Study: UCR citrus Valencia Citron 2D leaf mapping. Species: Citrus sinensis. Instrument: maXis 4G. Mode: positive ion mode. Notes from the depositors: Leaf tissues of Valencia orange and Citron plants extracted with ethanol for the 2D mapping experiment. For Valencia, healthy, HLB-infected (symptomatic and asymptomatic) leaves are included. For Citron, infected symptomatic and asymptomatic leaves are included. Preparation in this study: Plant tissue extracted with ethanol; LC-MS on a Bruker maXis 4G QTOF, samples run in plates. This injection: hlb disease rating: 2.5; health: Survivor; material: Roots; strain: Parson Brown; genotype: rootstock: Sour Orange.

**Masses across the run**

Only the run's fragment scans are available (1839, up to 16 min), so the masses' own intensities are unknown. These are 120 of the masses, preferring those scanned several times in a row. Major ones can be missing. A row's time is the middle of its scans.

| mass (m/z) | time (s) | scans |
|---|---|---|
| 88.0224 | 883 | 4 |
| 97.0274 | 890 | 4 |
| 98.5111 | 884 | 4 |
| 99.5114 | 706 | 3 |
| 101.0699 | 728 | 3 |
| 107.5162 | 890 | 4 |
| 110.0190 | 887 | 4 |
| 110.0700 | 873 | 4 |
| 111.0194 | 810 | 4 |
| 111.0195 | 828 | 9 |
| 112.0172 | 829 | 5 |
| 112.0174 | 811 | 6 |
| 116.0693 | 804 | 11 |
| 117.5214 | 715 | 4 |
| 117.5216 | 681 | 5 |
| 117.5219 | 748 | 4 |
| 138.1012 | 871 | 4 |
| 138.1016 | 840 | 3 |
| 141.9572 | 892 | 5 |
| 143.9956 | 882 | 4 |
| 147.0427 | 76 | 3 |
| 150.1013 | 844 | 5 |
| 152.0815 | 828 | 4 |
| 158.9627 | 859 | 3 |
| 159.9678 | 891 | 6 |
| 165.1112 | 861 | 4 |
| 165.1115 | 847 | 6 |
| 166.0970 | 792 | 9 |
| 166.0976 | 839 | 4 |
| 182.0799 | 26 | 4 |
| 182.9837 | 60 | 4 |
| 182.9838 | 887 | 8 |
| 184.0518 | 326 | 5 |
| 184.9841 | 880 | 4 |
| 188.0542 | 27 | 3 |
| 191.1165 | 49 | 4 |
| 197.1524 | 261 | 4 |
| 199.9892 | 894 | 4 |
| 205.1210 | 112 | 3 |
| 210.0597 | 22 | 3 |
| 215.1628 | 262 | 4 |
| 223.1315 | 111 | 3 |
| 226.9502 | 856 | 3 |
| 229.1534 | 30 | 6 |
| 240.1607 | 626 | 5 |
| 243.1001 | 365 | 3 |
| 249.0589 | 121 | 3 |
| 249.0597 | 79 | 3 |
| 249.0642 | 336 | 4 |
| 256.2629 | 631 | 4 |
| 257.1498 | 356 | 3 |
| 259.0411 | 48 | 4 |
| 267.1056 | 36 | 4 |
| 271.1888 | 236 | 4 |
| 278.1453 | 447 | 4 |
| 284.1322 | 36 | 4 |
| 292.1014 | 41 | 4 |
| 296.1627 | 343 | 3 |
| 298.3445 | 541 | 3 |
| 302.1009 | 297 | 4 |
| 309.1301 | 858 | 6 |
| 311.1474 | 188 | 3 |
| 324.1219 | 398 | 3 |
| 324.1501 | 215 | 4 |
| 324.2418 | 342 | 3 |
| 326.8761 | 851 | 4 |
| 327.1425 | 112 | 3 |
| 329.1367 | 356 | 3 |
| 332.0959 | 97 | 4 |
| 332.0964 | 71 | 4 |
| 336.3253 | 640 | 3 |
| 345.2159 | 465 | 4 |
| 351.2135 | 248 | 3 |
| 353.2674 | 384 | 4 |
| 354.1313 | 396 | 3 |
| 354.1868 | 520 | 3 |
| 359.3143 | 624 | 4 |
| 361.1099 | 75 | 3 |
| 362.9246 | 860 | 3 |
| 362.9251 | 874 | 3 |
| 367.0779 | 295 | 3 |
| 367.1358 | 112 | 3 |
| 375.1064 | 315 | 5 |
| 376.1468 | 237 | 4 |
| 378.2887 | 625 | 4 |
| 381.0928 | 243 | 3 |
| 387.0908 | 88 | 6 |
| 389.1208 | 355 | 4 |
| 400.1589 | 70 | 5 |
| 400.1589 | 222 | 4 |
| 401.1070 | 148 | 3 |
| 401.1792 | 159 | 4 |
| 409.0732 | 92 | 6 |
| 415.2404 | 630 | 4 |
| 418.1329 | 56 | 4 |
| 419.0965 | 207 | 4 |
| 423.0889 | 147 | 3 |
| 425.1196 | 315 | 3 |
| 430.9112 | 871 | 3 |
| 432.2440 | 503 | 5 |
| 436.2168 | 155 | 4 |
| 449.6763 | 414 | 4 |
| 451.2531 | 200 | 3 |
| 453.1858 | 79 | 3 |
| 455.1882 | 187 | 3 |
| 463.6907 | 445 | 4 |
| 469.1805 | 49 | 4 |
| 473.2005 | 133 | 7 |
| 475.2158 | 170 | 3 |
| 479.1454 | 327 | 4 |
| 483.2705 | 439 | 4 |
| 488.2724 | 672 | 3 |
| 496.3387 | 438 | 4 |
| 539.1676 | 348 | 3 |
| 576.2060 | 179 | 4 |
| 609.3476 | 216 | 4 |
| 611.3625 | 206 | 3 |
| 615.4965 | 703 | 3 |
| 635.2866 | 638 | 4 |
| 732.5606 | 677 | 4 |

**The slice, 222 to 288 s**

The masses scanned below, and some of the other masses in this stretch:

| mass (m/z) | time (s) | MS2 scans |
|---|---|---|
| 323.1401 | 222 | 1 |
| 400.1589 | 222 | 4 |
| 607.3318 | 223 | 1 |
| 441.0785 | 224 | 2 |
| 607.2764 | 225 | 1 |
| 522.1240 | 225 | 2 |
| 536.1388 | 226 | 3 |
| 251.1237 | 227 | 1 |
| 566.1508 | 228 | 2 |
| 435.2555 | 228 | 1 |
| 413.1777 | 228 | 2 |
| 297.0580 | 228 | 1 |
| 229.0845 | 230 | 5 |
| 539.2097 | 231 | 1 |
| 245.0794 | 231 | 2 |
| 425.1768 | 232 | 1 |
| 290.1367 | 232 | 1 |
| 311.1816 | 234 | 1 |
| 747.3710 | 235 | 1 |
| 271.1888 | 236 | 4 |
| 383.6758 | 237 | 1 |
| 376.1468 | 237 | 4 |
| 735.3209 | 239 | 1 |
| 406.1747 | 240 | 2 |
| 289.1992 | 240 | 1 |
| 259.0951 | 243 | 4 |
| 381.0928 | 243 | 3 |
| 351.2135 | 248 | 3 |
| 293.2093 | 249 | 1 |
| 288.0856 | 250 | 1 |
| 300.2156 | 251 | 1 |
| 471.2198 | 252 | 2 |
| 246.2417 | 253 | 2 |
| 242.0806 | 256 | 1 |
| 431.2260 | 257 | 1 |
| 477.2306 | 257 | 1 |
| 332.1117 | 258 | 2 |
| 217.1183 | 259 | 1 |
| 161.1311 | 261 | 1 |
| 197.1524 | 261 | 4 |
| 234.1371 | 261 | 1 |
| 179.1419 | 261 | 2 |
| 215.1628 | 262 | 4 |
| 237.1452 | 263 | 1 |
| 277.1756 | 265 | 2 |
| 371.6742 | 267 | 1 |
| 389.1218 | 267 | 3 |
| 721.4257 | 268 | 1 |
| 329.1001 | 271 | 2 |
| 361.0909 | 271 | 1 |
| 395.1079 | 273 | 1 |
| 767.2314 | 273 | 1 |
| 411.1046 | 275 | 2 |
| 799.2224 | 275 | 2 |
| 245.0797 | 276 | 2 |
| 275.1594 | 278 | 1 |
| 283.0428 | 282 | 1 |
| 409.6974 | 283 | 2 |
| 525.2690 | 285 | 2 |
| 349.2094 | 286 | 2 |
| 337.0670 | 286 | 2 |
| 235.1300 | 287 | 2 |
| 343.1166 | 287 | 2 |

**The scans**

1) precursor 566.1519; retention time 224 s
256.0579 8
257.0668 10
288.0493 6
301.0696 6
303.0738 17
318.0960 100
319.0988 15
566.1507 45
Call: Ion C25H28NO14+, likely [M+H]+ of C25H27NO14; structure open. (p = 0.87).
Peak assignments:
  566.1507 C25H28NO14+ (precursor)
  318.0960 C16H16NO6+
  301.0696 C16H13O6+
  288.0493 C14H10NO6+
  256.0579 C14H10NO4+

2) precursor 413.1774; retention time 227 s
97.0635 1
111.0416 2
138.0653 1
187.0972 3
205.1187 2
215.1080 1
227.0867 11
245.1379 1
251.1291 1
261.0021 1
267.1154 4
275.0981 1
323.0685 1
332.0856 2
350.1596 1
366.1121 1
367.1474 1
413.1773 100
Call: The ion is C18H30NaO9+. This scan alone may not settle the call.

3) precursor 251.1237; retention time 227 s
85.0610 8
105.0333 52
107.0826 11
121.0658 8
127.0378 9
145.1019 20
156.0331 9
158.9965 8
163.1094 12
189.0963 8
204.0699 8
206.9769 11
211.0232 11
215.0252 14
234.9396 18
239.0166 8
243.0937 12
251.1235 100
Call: No formula scored well. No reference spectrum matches.

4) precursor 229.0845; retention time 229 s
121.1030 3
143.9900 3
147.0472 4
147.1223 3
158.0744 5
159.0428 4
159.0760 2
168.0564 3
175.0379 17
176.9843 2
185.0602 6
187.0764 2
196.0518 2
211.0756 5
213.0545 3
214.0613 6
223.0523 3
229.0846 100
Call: The ion is C14H13O3+.

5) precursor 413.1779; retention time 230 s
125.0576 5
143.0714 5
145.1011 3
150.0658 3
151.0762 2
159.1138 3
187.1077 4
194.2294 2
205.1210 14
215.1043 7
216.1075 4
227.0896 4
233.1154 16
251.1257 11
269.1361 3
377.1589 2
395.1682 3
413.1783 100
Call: Best ion formula, uncertain: C20H29O9+. (p = 0.76).
Chance of each structure for C20H28O9 [M+H]+:
  Cc1c(O)c2c(c(O)c1CCOC1OC(CO)C(O)C(O)C1O)C(=O)C(C)(C)C2 10%
  not listed 90%
Peak assignments:
  413.1783 C20H29O9+ (precursor)
  395.1682 C20H27O8+
  377.1589 C20H25O7+
  269.1361 C14H21O5+
  251.1257 C14H19O4+
  233.1154 C14H17O3+
  227.0896 C11H15O5+
  215.1043 C14H15O2+
  205.1210 C13H17O2+
  145.1011 C11H13+
  125.0576 C7H9O2+

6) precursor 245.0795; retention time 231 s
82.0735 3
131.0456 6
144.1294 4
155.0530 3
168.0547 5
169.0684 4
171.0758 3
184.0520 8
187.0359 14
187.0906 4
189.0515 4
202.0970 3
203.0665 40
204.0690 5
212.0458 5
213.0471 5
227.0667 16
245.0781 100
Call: Ion C14H13O4+, likely [M+H]+ of C14H12O4; structure open.

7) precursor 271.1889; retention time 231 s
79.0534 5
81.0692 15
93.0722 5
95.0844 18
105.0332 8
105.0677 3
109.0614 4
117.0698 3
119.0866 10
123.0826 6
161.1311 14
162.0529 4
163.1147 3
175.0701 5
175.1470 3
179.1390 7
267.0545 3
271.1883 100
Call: Best ion formula, uncertain: C15H27O4+.

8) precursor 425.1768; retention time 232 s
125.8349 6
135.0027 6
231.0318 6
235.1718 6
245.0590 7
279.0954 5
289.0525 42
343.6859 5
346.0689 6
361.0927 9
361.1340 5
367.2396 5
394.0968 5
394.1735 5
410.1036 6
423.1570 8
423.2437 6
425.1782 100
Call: Best ion formula, uncertain: C19H30NaO9+.

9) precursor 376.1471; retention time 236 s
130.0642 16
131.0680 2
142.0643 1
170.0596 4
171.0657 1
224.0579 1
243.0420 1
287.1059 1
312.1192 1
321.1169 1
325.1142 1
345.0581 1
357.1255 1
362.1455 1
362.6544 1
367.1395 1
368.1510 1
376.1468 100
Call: Best ion formula, uncertain: C22H22N3OS+. This scan alone may not settle the call. (p = 0.71).
Peak assignments:
  376.1468 C22H22N3OS+ (precursor)
  170.0596 C11H8NO+
  142.0643 C10H8N+
  130.0642 C9H8N+

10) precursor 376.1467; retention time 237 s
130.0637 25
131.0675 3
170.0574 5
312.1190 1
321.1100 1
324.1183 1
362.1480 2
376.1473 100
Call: Best ion formula, uncertain: C22H22N3OS+. This scan alone may not settle the call. (p = 0.71).
Peak assignments:
  376.1473 C22H22N3OS+ (precursor)
  170.0574 C11H8NO+
  130.0637 C9H8N+

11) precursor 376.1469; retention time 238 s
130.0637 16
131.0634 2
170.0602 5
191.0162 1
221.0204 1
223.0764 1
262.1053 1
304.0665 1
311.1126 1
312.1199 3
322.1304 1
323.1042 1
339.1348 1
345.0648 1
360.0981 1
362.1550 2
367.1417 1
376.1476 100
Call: Best ion formula, uncertain: C22H22N3OS+. This scan alone may not settle the call. (p = 0.71).
Peak assignments:
  376.1476 C22H22N3OS+ (precursor)
  322.1304 C22H16N3+
  311.1126 C21H15N2O+
  170.0602 C11H8NO+
  131.0634 C5H11N2S+
  130.0637 C9H8N+

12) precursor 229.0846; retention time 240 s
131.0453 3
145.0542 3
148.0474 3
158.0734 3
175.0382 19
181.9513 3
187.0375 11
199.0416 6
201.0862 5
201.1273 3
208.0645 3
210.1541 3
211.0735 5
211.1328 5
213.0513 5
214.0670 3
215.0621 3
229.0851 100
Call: Best ion formula, uncertain: C14H13O3+.

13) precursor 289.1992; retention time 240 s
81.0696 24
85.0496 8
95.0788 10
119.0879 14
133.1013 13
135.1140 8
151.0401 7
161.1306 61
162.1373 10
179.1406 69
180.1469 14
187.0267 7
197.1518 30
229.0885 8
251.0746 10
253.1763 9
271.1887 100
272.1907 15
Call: Best ion formula, uncertain: C15H29O5+. (p = 0.70).
Peak assignments:
  271.1887 C15H27O4+
  253.1763 C15H25O3+
  197.1518 C12H21O2+
  179.1406 C12H19O+
  161.1306 C12H17+
  133.1013 C10H13+
  81.0696 C6H9+

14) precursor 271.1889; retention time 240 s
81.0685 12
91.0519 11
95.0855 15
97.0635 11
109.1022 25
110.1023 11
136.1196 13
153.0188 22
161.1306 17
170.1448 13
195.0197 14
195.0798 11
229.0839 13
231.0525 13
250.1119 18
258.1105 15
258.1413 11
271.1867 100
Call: Best ion formula, uncertain: C15H27O4+. This scan alone may not settle the call.

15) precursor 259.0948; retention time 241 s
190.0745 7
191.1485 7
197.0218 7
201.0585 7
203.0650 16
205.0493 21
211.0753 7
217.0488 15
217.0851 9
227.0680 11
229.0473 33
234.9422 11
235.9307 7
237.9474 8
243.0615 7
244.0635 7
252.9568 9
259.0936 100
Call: Ion C15H15O4+, likely [M+H]+ of C15H14O4; structure open.

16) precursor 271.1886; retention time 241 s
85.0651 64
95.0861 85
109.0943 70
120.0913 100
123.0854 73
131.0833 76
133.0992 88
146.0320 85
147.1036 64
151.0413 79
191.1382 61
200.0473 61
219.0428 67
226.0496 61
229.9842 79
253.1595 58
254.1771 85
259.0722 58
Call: Best ion formula, uncertain: C15H27O4+. This scan alone may not settle the call.

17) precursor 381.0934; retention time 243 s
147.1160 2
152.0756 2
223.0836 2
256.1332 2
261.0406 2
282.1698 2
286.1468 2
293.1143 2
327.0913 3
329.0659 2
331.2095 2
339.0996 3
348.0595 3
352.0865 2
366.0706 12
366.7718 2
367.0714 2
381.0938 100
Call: Best ion formula, uncertain: C19H18NaO7+.

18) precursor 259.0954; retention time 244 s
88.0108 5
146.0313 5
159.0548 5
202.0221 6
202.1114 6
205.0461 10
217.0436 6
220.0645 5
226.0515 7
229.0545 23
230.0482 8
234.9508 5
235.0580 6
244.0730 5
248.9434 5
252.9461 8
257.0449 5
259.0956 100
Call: The ion is C15H15O4+. This scan alone may not settle the call.

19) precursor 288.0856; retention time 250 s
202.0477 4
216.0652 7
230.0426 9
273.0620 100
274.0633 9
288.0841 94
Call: Ion C15H14NO5+, likely [M+H]+ of C15H13NO5; structure open. (p = 0.97).
Peak assignments:
  288.0841 C15H14NO5+ (precursor)
  230.0426 C12H8NO4+
  216.0652 C12H10NO3+
  202.0477 C11H8NO3+

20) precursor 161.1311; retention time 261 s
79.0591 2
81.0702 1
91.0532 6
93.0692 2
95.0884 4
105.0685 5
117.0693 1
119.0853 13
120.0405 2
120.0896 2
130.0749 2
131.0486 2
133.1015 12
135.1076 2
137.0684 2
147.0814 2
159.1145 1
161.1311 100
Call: The ion is C12H17+. Possibly formed in the source. (p = 1.00).
Peak assignments:
  161.1311 C12H17+ (precursor)
  133.1015 C10H13+
  119.0853 C9H11+
  117.0693 C9H9+
  105.0685 C8H9+
  93.0692 C7H9+
  91.0532 C7H7+
  81.0702 C6H9+

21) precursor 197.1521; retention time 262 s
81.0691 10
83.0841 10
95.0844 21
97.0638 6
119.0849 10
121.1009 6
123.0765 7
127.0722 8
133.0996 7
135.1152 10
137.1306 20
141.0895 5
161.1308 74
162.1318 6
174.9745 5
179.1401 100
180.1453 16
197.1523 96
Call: The ion is C12H21O2+. (p = 1.00).
Peak assignments:
  197.1523 C12H21O2+ (precursor)
  179.1401 C12H19O+
  161.1308 C12H17+
  141.0895 C8H13O2+
  137.1306 C10H17+
  135.1152 C10H15+
  133.0996 C10H13+
  121.1009 C9H13+
  119.0849 C9H11+
  97.0638 C6H9O+
  95.0844 C7H11+
  83.0841 C6H11+
  81.0691 C6H9+

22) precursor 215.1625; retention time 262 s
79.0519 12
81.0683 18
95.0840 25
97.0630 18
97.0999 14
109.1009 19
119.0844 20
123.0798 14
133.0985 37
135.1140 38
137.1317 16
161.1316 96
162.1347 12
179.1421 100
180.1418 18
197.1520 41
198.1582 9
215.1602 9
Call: Level 3: related to the [M+H]+ ion of 3-hydroxylauric acid, CCCCCCCCCC(O)CC(=O)O, with -H2 (-2.0157 Da). So [M+H]+ of C12H22O3. The link is tentative.
Peak assignments:
  215.1602 C12H23O3+ (precursor)
  197.1520 C12H21O2+
  179.1421 C12H19O+
  161.1316 C12H17+
  137.1317 C10H17+
  119.0844 C9H11+
  109.1009 C8H13+
  97.0999 C7H13+
  97.0630 C6H9O+
  95.0840 C7H11+
  81.0683 C6H9+

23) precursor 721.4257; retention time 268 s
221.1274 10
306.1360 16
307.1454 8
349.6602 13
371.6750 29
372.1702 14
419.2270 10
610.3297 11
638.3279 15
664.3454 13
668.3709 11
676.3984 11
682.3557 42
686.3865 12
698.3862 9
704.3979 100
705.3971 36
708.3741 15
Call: Neutral losses: NH3 to 704.3979, H2O + NH3 to 686.3865, CH3NO to 676.3984. No formula scored well. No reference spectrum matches.

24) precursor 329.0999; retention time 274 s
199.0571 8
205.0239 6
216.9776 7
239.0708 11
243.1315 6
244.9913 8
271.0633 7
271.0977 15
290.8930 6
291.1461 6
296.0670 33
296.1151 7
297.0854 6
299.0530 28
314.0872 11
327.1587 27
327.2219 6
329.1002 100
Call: Best ion formula, uncertain: C18H17O6+.

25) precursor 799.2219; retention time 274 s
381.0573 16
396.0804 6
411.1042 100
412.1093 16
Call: The ion is C40H40NaO16+. (p = 0.98) Likely class: Flavonoids.

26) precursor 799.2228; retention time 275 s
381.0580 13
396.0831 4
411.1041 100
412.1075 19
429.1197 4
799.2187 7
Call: The ion is C40H40NaO16+. (p = 0.98) Likely class: Flavonoids.

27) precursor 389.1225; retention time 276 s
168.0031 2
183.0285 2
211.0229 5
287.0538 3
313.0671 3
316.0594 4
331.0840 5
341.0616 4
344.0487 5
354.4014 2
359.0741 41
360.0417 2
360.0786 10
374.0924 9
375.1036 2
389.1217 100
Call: Ion C20H21O8+, likely [M+H]+ of C20H20O8; structure open. (p = 0.95). Likely class: Flavonoids.
Peak assignments:
  389.1217 C20H21O8+ (precursor)
  375.1036 C19H19O8+
  359.0741 C18H15O8+
  341.0616 C18H13O7+
  313.0671 C17H13O6+
  287.0538 C15H11O6+
  211.0229 C9H7O6+
  183.0285 C8H7O5+

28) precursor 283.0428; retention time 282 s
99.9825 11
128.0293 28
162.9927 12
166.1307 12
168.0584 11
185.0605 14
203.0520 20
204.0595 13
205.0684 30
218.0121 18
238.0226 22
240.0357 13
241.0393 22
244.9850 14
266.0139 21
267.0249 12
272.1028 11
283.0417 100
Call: Best ion formula, uncertain: C13H10ClF2N2O+. (p = 0.81).
Peak assignments:
  283.0417 C13H10ClF2N2O+ (precursor)
  266.0139 C13H7ClF2NO+
  240.0357 C12H9ClF2N+
  238.0226 C12H7ClF2N+
  204.0595 C12H8F2N+
  162.9927 C9H4ClO+
  128.0293 C6H4F2N+

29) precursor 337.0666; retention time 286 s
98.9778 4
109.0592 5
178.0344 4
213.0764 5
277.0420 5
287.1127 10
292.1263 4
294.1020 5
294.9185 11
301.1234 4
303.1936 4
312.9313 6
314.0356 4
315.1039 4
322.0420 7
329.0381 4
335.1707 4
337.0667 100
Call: The ion is C17H14NaO6+. This ion alone may not settle the call.

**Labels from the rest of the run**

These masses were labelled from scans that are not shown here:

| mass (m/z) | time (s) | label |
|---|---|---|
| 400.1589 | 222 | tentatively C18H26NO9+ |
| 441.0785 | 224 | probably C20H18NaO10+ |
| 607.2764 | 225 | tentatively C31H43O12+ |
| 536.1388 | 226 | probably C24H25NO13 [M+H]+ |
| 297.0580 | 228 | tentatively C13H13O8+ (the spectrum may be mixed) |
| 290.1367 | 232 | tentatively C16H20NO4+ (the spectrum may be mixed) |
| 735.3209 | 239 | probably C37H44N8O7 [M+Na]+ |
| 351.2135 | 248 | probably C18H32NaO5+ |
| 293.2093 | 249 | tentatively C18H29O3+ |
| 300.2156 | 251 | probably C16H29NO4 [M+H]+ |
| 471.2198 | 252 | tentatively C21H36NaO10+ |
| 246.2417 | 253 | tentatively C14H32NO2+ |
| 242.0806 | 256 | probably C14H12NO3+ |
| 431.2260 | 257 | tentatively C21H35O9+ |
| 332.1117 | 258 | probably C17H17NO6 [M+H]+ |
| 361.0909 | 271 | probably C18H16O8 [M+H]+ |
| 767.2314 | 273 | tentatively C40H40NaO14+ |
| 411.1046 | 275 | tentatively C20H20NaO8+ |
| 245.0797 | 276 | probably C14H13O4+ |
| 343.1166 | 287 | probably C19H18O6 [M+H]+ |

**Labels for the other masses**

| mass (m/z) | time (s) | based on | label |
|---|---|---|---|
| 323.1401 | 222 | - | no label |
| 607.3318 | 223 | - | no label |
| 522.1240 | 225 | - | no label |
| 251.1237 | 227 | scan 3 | no label |
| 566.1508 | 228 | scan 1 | probably C25H27NO14 [M+H]+ |
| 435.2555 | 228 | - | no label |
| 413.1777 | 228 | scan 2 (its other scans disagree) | probably C18H30NaO9+ |
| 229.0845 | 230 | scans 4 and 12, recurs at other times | probably C14H13O3+ (perhaps background, or a peak's tail) |
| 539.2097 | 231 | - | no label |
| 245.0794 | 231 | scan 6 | probably C14H12O4 [M+H]+ |
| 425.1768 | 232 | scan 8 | tentatively C19H30NaO9+ |
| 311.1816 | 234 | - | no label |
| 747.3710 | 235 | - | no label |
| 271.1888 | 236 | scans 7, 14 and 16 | tentatively C15H27O4+ |
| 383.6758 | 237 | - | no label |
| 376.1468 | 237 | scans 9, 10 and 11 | tentatively C22H22N3OS+ |
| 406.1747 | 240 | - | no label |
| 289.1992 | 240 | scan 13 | tentatively C15H29O5+ |
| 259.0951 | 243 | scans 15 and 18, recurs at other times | probably C15H14O4 [M+H]+ (perhaps background, or a peak's tail) |
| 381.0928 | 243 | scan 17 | tentatively C19H18NaO7+ |
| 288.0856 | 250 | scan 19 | probably C15H13NO5 [M+H]+ |
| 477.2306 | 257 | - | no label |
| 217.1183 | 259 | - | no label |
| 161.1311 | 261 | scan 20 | C12H17+ |
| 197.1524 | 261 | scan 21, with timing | probably [M+H-H2O]+ of the molecule that gives 215.1628 (C12H22O3) |
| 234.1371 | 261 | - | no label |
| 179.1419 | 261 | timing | probably [M+H-2H2O]+ of the molecule that gives 215.1628 (C12H22O3) |
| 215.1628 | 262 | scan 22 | probably C12H22O3 [M+H]+ |
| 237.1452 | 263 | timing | probably [M+Na]+ of the molecule that gives 215.1628 (C12H22O3) |
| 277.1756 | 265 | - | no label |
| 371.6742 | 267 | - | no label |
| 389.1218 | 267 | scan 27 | probably C20H20O8 [M+H]+ |
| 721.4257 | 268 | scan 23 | no label |
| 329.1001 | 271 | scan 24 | tentatively C18H17O6+ |
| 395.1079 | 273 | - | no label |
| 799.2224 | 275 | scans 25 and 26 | C40H40NaO16+ |
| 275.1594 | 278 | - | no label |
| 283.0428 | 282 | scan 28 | tentatively C13H10ClF2N2O+ |
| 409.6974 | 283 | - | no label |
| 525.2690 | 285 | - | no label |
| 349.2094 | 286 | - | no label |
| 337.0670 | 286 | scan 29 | probably C17H14NaO6+ |
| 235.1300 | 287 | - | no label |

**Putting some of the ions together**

- At 262 s, 4 masses probably come from one molecule, C12H22O3: 215.1628 [M+H]+, 237.1452 [M+Na]+, 197.1524 [M+H-H2O]+ and 179.1419 [M+H-2H2O]+.